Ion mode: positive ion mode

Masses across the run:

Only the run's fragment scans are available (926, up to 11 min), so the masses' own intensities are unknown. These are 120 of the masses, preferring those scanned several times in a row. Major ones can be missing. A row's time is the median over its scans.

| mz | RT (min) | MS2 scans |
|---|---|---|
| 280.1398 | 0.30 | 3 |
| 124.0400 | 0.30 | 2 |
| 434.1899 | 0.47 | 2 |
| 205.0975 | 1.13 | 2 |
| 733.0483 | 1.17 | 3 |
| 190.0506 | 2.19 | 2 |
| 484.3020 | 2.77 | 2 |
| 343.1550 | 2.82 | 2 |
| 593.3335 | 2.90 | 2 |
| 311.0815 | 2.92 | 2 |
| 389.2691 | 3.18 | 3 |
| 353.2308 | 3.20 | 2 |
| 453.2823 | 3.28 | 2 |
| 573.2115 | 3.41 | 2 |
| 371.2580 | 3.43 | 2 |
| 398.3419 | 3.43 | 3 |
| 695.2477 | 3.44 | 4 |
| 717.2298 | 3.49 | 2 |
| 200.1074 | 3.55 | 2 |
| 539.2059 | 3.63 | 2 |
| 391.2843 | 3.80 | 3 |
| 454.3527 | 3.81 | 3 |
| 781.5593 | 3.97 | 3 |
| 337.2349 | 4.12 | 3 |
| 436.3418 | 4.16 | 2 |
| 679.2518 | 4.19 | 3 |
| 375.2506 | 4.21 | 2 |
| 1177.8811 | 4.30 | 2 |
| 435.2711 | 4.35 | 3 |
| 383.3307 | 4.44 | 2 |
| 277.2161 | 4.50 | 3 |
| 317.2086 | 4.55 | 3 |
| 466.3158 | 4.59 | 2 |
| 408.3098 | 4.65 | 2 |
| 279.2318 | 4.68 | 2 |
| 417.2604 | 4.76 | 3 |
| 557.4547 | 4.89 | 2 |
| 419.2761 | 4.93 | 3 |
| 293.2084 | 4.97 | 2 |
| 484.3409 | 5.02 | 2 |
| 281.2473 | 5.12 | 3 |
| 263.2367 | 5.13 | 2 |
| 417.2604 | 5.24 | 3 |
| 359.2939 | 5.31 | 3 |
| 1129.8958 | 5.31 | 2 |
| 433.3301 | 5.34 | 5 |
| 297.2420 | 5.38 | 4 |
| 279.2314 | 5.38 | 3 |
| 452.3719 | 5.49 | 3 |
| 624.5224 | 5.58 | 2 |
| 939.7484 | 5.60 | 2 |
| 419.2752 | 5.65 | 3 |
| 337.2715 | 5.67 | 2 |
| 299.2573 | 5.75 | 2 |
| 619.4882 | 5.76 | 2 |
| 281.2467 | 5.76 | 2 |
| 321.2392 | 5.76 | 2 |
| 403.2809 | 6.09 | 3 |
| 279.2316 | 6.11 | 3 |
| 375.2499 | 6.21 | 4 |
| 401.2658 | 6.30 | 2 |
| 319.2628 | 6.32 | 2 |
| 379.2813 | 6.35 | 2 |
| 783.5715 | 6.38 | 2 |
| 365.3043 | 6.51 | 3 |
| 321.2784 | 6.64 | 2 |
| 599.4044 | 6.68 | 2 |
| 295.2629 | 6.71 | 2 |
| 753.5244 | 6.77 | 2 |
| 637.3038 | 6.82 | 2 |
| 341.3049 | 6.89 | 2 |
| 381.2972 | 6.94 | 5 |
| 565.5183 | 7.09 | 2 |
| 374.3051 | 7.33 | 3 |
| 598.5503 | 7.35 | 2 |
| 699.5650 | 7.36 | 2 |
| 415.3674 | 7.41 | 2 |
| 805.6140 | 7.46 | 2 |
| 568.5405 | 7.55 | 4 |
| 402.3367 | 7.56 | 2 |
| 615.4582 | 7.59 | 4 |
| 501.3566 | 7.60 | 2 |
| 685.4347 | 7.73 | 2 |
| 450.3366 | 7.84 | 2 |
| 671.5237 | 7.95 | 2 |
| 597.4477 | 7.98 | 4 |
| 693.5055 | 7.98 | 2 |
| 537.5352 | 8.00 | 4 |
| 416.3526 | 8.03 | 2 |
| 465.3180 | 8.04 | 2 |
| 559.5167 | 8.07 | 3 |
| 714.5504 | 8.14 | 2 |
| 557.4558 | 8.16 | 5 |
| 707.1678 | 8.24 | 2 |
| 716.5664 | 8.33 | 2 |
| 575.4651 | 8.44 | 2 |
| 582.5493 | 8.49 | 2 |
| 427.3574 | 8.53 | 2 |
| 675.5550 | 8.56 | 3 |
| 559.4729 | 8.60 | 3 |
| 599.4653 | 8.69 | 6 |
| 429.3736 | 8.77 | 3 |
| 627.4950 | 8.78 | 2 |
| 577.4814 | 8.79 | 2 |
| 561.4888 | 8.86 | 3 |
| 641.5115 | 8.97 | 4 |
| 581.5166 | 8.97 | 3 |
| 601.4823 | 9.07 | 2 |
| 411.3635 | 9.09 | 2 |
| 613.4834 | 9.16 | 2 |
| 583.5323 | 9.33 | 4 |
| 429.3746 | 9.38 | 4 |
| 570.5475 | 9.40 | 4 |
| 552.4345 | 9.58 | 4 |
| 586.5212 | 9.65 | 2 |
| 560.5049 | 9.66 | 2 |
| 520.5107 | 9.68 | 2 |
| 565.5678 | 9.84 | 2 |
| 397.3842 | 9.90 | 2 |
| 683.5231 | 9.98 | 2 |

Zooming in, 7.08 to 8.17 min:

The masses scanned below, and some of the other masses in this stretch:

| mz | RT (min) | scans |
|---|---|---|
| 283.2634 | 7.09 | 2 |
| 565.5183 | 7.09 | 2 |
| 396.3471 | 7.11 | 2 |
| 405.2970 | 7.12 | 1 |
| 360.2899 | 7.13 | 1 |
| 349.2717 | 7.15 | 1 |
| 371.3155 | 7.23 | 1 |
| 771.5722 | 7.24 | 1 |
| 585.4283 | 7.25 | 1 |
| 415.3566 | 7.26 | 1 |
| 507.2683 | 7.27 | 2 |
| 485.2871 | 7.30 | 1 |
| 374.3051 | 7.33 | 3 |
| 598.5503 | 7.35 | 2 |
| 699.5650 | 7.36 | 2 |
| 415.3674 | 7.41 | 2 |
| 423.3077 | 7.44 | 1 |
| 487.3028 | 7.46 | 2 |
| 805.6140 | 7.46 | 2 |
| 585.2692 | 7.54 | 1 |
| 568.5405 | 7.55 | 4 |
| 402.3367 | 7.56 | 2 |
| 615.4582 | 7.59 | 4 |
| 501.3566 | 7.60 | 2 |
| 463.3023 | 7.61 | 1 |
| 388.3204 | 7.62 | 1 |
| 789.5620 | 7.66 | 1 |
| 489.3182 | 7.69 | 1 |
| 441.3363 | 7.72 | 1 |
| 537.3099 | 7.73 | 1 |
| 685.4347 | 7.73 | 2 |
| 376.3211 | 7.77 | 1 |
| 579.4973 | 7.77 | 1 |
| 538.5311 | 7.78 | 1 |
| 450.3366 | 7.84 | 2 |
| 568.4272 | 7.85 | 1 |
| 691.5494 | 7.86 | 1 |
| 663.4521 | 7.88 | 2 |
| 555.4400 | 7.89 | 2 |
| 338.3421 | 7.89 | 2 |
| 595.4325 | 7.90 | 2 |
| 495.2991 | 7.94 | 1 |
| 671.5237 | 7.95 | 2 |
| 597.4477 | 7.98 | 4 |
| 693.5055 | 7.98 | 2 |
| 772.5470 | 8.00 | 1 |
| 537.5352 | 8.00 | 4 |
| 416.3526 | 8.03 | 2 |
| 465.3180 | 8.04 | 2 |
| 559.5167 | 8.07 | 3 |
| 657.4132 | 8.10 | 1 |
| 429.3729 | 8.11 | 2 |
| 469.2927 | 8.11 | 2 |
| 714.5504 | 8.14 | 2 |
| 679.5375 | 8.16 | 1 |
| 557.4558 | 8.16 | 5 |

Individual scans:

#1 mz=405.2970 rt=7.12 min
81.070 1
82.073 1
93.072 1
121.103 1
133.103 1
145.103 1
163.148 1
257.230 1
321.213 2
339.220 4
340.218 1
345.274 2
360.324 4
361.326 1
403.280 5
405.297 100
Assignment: Small ions: 145.103 C11H13+, 81.070 C6H9+.

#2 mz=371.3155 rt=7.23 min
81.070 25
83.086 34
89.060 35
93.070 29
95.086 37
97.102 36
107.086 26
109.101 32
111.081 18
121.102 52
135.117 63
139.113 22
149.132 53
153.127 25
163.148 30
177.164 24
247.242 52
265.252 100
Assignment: Assigned product ions: 265.252 C18H33O+, 149.132 C11H17+, 95.086 C7H11+. A weak lead: MG 19:1, C22H42O4, [M+H]+.

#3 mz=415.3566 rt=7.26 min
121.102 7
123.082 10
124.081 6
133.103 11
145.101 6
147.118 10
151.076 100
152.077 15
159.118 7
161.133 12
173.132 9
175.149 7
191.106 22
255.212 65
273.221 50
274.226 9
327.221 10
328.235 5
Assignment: Fragment formulas: 273.221 C19H29O+, 255.212 C19H27+, 151.076 C9H11O2+. Ion formula probably C28H47O2+.

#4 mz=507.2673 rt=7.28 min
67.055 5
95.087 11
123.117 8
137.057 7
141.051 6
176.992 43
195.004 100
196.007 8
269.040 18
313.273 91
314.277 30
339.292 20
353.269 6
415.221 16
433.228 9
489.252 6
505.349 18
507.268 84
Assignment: Assigned ions: 339.292 C21H39O3+, 313.273 C19H37O3+, 195.004 C3H9NaO6P+, 176.992 C3H7NaO5P+. Likely the lipid LPG 16:0 (C22H45O9P, [M+Na]+).

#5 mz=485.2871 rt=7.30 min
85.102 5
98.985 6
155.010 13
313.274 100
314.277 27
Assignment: Comes out with scan 4, and the two masses fit one molecule, C22H45O9P, as [M+Na]+ there and [M+H]+ here. Fragments: 313.274 C19H37O3+, 155.010 C3H8O5P+. Lipid LPG 16:0 (C22H45O9P, [M+H]+), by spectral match.

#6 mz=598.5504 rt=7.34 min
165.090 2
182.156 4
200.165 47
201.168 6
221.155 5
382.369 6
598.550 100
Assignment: Assigned ions: 382.369 C24H48NO2+, 221.155 C14H21O2+, 200.165 C11H22NO2+, 182.156 C11H20NO+. Ion formula probably C35H72N3O4+.

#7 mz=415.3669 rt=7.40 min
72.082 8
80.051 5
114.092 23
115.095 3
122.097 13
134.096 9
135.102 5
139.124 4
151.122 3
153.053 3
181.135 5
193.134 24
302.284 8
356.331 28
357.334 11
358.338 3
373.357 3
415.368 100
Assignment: Fragments: 356.331 C25H42N+, 193.134 C11H17N2O+, 122.097 C8H12N+, 114.092 C6H12NO+. Ion formula probably C27H47N2O+.

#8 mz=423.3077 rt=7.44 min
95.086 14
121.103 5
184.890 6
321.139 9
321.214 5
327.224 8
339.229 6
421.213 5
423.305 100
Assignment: Ion formula probably C23H44NaO5+.

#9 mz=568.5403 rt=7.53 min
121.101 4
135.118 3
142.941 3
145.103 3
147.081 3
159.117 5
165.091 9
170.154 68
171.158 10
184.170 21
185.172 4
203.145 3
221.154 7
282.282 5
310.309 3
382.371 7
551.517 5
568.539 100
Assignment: Small ions: 159.117 C12H15+. Ranked ion formulas (unconfirmed): C34H70N3O3+ 0.71; C39H70NO+ 0.17. The first would be C34H69N3O3 as [M+H]+.

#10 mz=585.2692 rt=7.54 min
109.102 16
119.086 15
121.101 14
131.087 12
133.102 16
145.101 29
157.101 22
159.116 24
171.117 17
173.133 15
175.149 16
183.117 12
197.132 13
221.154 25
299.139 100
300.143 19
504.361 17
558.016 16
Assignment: Small ions: 173.133 C13H17+, 171.117 C13H15+, 133.102 C10H13+, 119.086 C9H11+, 109.102 C8H13+.

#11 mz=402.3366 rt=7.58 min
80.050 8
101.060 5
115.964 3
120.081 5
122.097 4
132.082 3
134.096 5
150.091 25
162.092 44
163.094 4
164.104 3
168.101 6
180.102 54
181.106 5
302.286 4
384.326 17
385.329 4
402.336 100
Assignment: Assigned product ions: 180.102 C10H14NO2+, 162.092 C10H12NO+, 150.091 C9H12NO+. Ion C26H44NO2+, likely [M+H]+ of C26H43NO2; structure open.

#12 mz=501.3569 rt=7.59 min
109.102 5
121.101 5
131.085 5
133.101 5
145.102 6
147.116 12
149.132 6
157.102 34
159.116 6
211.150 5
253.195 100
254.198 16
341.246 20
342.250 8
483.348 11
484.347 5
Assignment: Peaks explained: 483.348 C31H47O4+, 341.246 C23H33O2+, 253.195 C19H25+, 159.116 C12H15+, 157.102 C12H13+, 149.132 C11H17+. Ion C31H49O5+, likely [M+H]+ of C31H48O5; structure open.

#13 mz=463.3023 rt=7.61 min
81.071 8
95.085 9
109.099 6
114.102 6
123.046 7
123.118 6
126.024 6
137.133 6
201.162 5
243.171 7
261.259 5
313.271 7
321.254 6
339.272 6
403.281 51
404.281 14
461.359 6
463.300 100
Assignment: Neutral losses: C2H4O2 to 403.281. Small ions: 137.133 C10H17+, 123.118 C9H15+, 123.046 C7H7O2+, 114.102 C5H12N3+, 81.071 C6H9+.

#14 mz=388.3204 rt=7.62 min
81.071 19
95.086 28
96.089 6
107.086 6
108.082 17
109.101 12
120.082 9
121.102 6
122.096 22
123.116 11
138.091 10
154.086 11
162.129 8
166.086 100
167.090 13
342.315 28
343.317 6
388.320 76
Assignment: Peaks explained: 342.315 C24H40N+, 166.086 C9H12NO2+, 122.096 C8H12N+, 108.082 C7H10N+, 95.086 C7H11+, 81.071 C6H9+. Ion formula probably C25H42NO2+.

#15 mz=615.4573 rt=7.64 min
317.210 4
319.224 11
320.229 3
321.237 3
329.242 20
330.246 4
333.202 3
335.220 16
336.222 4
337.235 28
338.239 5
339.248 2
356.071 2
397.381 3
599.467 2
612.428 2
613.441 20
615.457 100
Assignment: Ion C36H64NaO6+, likely [M+Na]+ of C36H64O6; structure open.

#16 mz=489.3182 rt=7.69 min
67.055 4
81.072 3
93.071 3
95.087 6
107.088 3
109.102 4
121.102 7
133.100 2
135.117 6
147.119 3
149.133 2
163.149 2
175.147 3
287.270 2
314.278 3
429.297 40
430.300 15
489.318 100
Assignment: Assigned product ions: 429.297 C25H42NaO4+, 109.102 C8H13+, 95.087 C7H11+, 67.055 C5H7+. Ion C27H46NaO6+, likely [M+Na]+ of C27H46O6; structure open. Class: Prenol lipids.
Ranked candidates for C27H46O6 [M+Na]+:
- CC(=O)OCCC(CCCC1(C)C(C)CCC2(C)C(COC(C)=O)CCCC12)COC(C)=O (in silico): 11%
- CC(=O)OCCC(C)CCC1(C)C(C)C(OC(C)=O)C(OC(C)=O)C2C(C)(C)CCCC21C (in silico): 5%
- other: 84%

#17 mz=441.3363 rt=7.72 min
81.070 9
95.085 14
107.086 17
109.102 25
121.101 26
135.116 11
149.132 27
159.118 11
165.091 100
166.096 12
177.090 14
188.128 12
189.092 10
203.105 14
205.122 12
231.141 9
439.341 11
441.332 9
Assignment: Ion formula C29H45O3+; adduct and structure open. Class: Prenol lipids.
Ranked candidates for C29H44O3 [M+H]+:
- Vatiquinone, CC(C)=CCCC(C)=CCCC(C)=CCCC(C)(O)CCC1=C(C)C(=O)C(C)=C(C)C1=O: 47%
- 13'-hydroxy-alpha-tocotrienol, CC(=CCCC(C)=CCCC(C)=CCCC1(C)CCc2c(C)c(O)c(C)c(C)c2O1)CO: 8%
- CC(C)=CCCC(C)=CCCC(C)=CCCC1(C)CCc2c(CO)c(O)c(C)c(C)c2O1: 5%
- other: 40%

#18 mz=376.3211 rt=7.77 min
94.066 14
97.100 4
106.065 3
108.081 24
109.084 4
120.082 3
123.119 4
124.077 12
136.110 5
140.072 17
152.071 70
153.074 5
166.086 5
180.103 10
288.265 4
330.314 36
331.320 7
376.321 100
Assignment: Ion C24H42NO2+, likely [M+H]+ of C24H41NO2; structure open.
Ranked candidates for C24H41NO2 [M+H]+:
- 2-[4-(hexadecylamino)phenyl]acetic acid, CCCCCCCCCCCCCCCCNc1ccc(CC(=O)O)cc1: 12%
- other: 88%

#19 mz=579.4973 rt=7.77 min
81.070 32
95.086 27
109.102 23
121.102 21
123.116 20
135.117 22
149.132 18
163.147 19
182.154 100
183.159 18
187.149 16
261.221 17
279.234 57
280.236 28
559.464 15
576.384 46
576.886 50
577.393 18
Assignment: Assigned ions: 279.234 C18H31O2+, 81.070 C6H9+. Ion formula probably C36H67O5+. Much of the strong signal is not assigned to this ion.

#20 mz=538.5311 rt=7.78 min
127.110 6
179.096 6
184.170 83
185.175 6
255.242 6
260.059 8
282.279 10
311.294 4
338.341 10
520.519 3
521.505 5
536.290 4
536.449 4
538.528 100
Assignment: Peaks explained: 282.279 C18H36NO+, 184.170 C11H22NO+. Ion C33H68N3O2+, likely [M+H]+ of C33H67N3O2; structure open. Class: Fatty Acyls.
Ranked candidates for C33H67N3O2 [M+H]+:
- CCCCCCCCCCCCCCCCCC(=O)NCCCCNCCCNC(=O)CCCCCCC (in silico): 18%
- other: 82%

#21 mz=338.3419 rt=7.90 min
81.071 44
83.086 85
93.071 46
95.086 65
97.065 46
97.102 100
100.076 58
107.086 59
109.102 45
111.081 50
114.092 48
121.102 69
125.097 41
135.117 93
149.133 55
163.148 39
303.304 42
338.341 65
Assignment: Ion formula C22H44NO+; adduct and structure open. Class: Fatty Acyls.

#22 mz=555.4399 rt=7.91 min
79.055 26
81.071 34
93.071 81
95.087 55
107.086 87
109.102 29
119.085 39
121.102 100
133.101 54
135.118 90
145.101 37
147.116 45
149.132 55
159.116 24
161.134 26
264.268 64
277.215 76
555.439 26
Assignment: Ranked ion formulas (unconfirmed): C36H59O4+ 0.70. Under C36H59O4+: assigned product ions: 107.086 C8H11+, 93.071 C7H9+.

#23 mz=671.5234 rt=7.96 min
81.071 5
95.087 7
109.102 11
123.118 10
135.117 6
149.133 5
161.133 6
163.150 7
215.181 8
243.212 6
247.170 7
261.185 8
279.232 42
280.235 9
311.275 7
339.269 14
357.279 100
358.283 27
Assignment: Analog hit: *OC1CCC2(C)C(C1)CC(O)C1C2CC(O)C2(C)C(C(C)CCC(=O)O)CCC12 with * = one 18:3 acyl chain | [M+H]+ | delta +2.0157 | +H2. Formula C42H70O6, [M+H]+. Most simply two more hydrogens (a reduced form), position undetermined. The formula is firmer than the structure.

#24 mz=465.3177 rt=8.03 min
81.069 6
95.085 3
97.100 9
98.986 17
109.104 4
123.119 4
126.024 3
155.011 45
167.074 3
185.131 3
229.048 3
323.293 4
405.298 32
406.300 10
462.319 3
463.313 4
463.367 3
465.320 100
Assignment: Neutral losses: C2H4O2 to 405.298. Small ions: 97.100 C7H13+.

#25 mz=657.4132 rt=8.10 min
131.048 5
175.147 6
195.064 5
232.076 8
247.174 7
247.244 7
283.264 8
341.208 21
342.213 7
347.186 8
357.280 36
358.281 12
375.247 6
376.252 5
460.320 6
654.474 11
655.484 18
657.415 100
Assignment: No confident match or formula.

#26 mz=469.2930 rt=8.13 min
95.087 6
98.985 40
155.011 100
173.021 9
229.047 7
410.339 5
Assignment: Assigned ions: 229.047 C6H14O7P+, 173.021 C3H10O6P+, 155.011 C3H8O5P+, 98.985 H4O4P+, 95.087 C7H11+. Ion C22H46O8P+, likely [M+H]+ of C22H45O8P; structure open. Class: Glycerophospholipids.

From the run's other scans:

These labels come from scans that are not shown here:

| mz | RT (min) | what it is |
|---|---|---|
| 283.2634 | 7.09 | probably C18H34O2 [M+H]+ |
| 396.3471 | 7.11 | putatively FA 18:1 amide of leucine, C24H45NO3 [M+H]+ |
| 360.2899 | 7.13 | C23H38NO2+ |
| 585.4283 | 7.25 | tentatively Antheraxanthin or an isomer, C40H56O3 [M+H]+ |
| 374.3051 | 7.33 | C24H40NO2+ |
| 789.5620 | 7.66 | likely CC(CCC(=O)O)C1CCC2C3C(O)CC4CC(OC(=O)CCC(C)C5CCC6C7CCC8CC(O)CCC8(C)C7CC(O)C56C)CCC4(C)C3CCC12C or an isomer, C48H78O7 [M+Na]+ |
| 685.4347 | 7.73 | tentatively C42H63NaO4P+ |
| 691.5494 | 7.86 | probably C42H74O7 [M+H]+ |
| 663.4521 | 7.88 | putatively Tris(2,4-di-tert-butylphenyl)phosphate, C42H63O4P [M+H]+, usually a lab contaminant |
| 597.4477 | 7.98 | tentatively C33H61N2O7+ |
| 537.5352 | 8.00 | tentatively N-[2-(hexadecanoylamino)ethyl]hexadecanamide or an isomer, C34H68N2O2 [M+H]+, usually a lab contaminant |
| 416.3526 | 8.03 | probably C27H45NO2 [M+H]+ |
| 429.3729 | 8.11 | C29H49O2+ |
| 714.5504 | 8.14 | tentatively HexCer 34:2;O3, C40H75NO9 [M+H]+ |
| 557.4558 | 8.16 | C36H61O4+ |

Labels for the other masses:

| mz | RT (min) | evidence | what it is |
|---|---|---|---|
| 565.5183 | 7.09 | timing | probably [2M+H]+ of the molecule that gives 283.2634 (C18H34O2) |
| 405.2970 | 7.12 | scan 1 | unassigned |
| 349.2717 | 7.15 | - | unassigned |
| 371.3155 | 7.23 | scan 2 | tentatively MG 19:1, C22H42O4 [M+H]+ |
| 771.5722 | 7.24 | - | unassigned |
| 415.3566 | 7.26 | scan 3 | tentatively C28H47O2+ |
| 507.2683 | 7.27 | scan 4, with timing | probably [M+Na]+ of the molecule that gives 485.2871 (putatively LPG 16:0) |
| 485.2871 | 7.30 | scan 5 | putatively LPG 16:0, C22H45O9P [M+H]+ |
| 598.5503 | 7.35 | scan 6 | tentatively C35H72N3O4+ |
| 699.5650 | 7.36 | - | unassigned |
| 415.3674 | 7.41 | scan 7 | tentatively C27H47N2O+ |
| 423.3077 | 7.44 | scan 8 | tentatively C23H44NaO5+ |
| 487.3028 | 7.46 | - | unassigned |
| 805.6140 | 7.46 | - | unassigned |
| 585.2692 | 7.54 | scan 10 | unassigned |
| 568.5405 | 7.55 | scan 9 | unassigned |
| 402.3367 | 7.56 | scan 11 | probably C26H43NO2 [M+H]+ |
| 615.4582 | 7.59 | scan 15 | probably C36H64O6 [M+Na]+ |
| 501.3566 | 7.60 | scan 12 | probably C31H48O5 [M+H]+ |
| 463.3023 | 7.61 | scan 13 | unassigned |
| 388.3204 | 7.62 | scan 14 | tentatively C25H42NO2+ |
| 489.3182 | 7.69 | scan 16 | probably C27H46O6 [M+Na]+ |
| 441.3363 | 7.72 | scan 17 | C29H45O3+ |
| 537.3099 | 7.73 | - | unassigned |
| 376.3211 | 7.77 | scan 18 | probably C24H41NO2 [M+H]+ |
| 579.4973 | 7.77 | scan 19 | tentatively C36H67O5+ (the spectrum may be mixed) |
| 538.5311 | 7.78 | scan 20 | probably C33H67N3O2 [M+H]+ |
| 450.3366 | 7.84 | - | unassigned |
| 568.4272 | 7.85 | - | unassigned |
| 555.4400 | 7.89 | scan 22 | unassigned |
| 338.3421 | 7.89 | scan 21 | C22H44NO+ |
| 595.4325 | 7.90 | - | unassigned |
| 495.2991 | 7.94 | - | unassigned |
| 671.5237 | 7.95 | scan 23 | probably C42H70O6 [M+H]+ |
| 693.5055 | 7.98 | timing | probably [M+Na]+ of the molecule that gives 671.5237 (C42H70O6) |
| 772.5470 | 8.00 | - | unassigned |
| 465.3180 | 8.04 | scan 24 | unassigned |
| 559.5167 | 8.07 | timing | probably [M+Na]+ of the molecule that gives 537.5352 (tentatively N-[2-(hexadecanoylamino)ethyl]hexadecanamide or an isomer), usually a lab contaminant |
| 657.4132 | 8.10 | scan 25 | unassigned |
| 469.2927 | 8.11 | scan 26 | probably C22H45O8P [M+H]+ |
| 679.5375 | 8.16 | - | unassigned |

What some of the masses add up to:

- At 7.09 min, 2 masses probably come from one molecule, C18H34O2: 283.2634 [M+H]+ and 565.5183 [2M+H]+.
- At 7.30 min, 2 masses probably come from one molecule, putatively LPG 16:0 (C22H45O9P): 485.2871 [M+H]+ and 507.2683 [M+Na]+.
- At 7.95 min, 2 masses probably come from one molecule, C42H70O6: 671.5237 [M+H]+ and 693.5055 [M+Na]+.
- At 8.00 min, 2 masses probably come from one molecule, tentatively N-[2-(hexadecanoylamino)ethyl]hexadecanamide or an isomer (C34H68N2O2), usually a lab contaminant: 537.5352 [M+H]+ and 559.5167 [M+Na]+.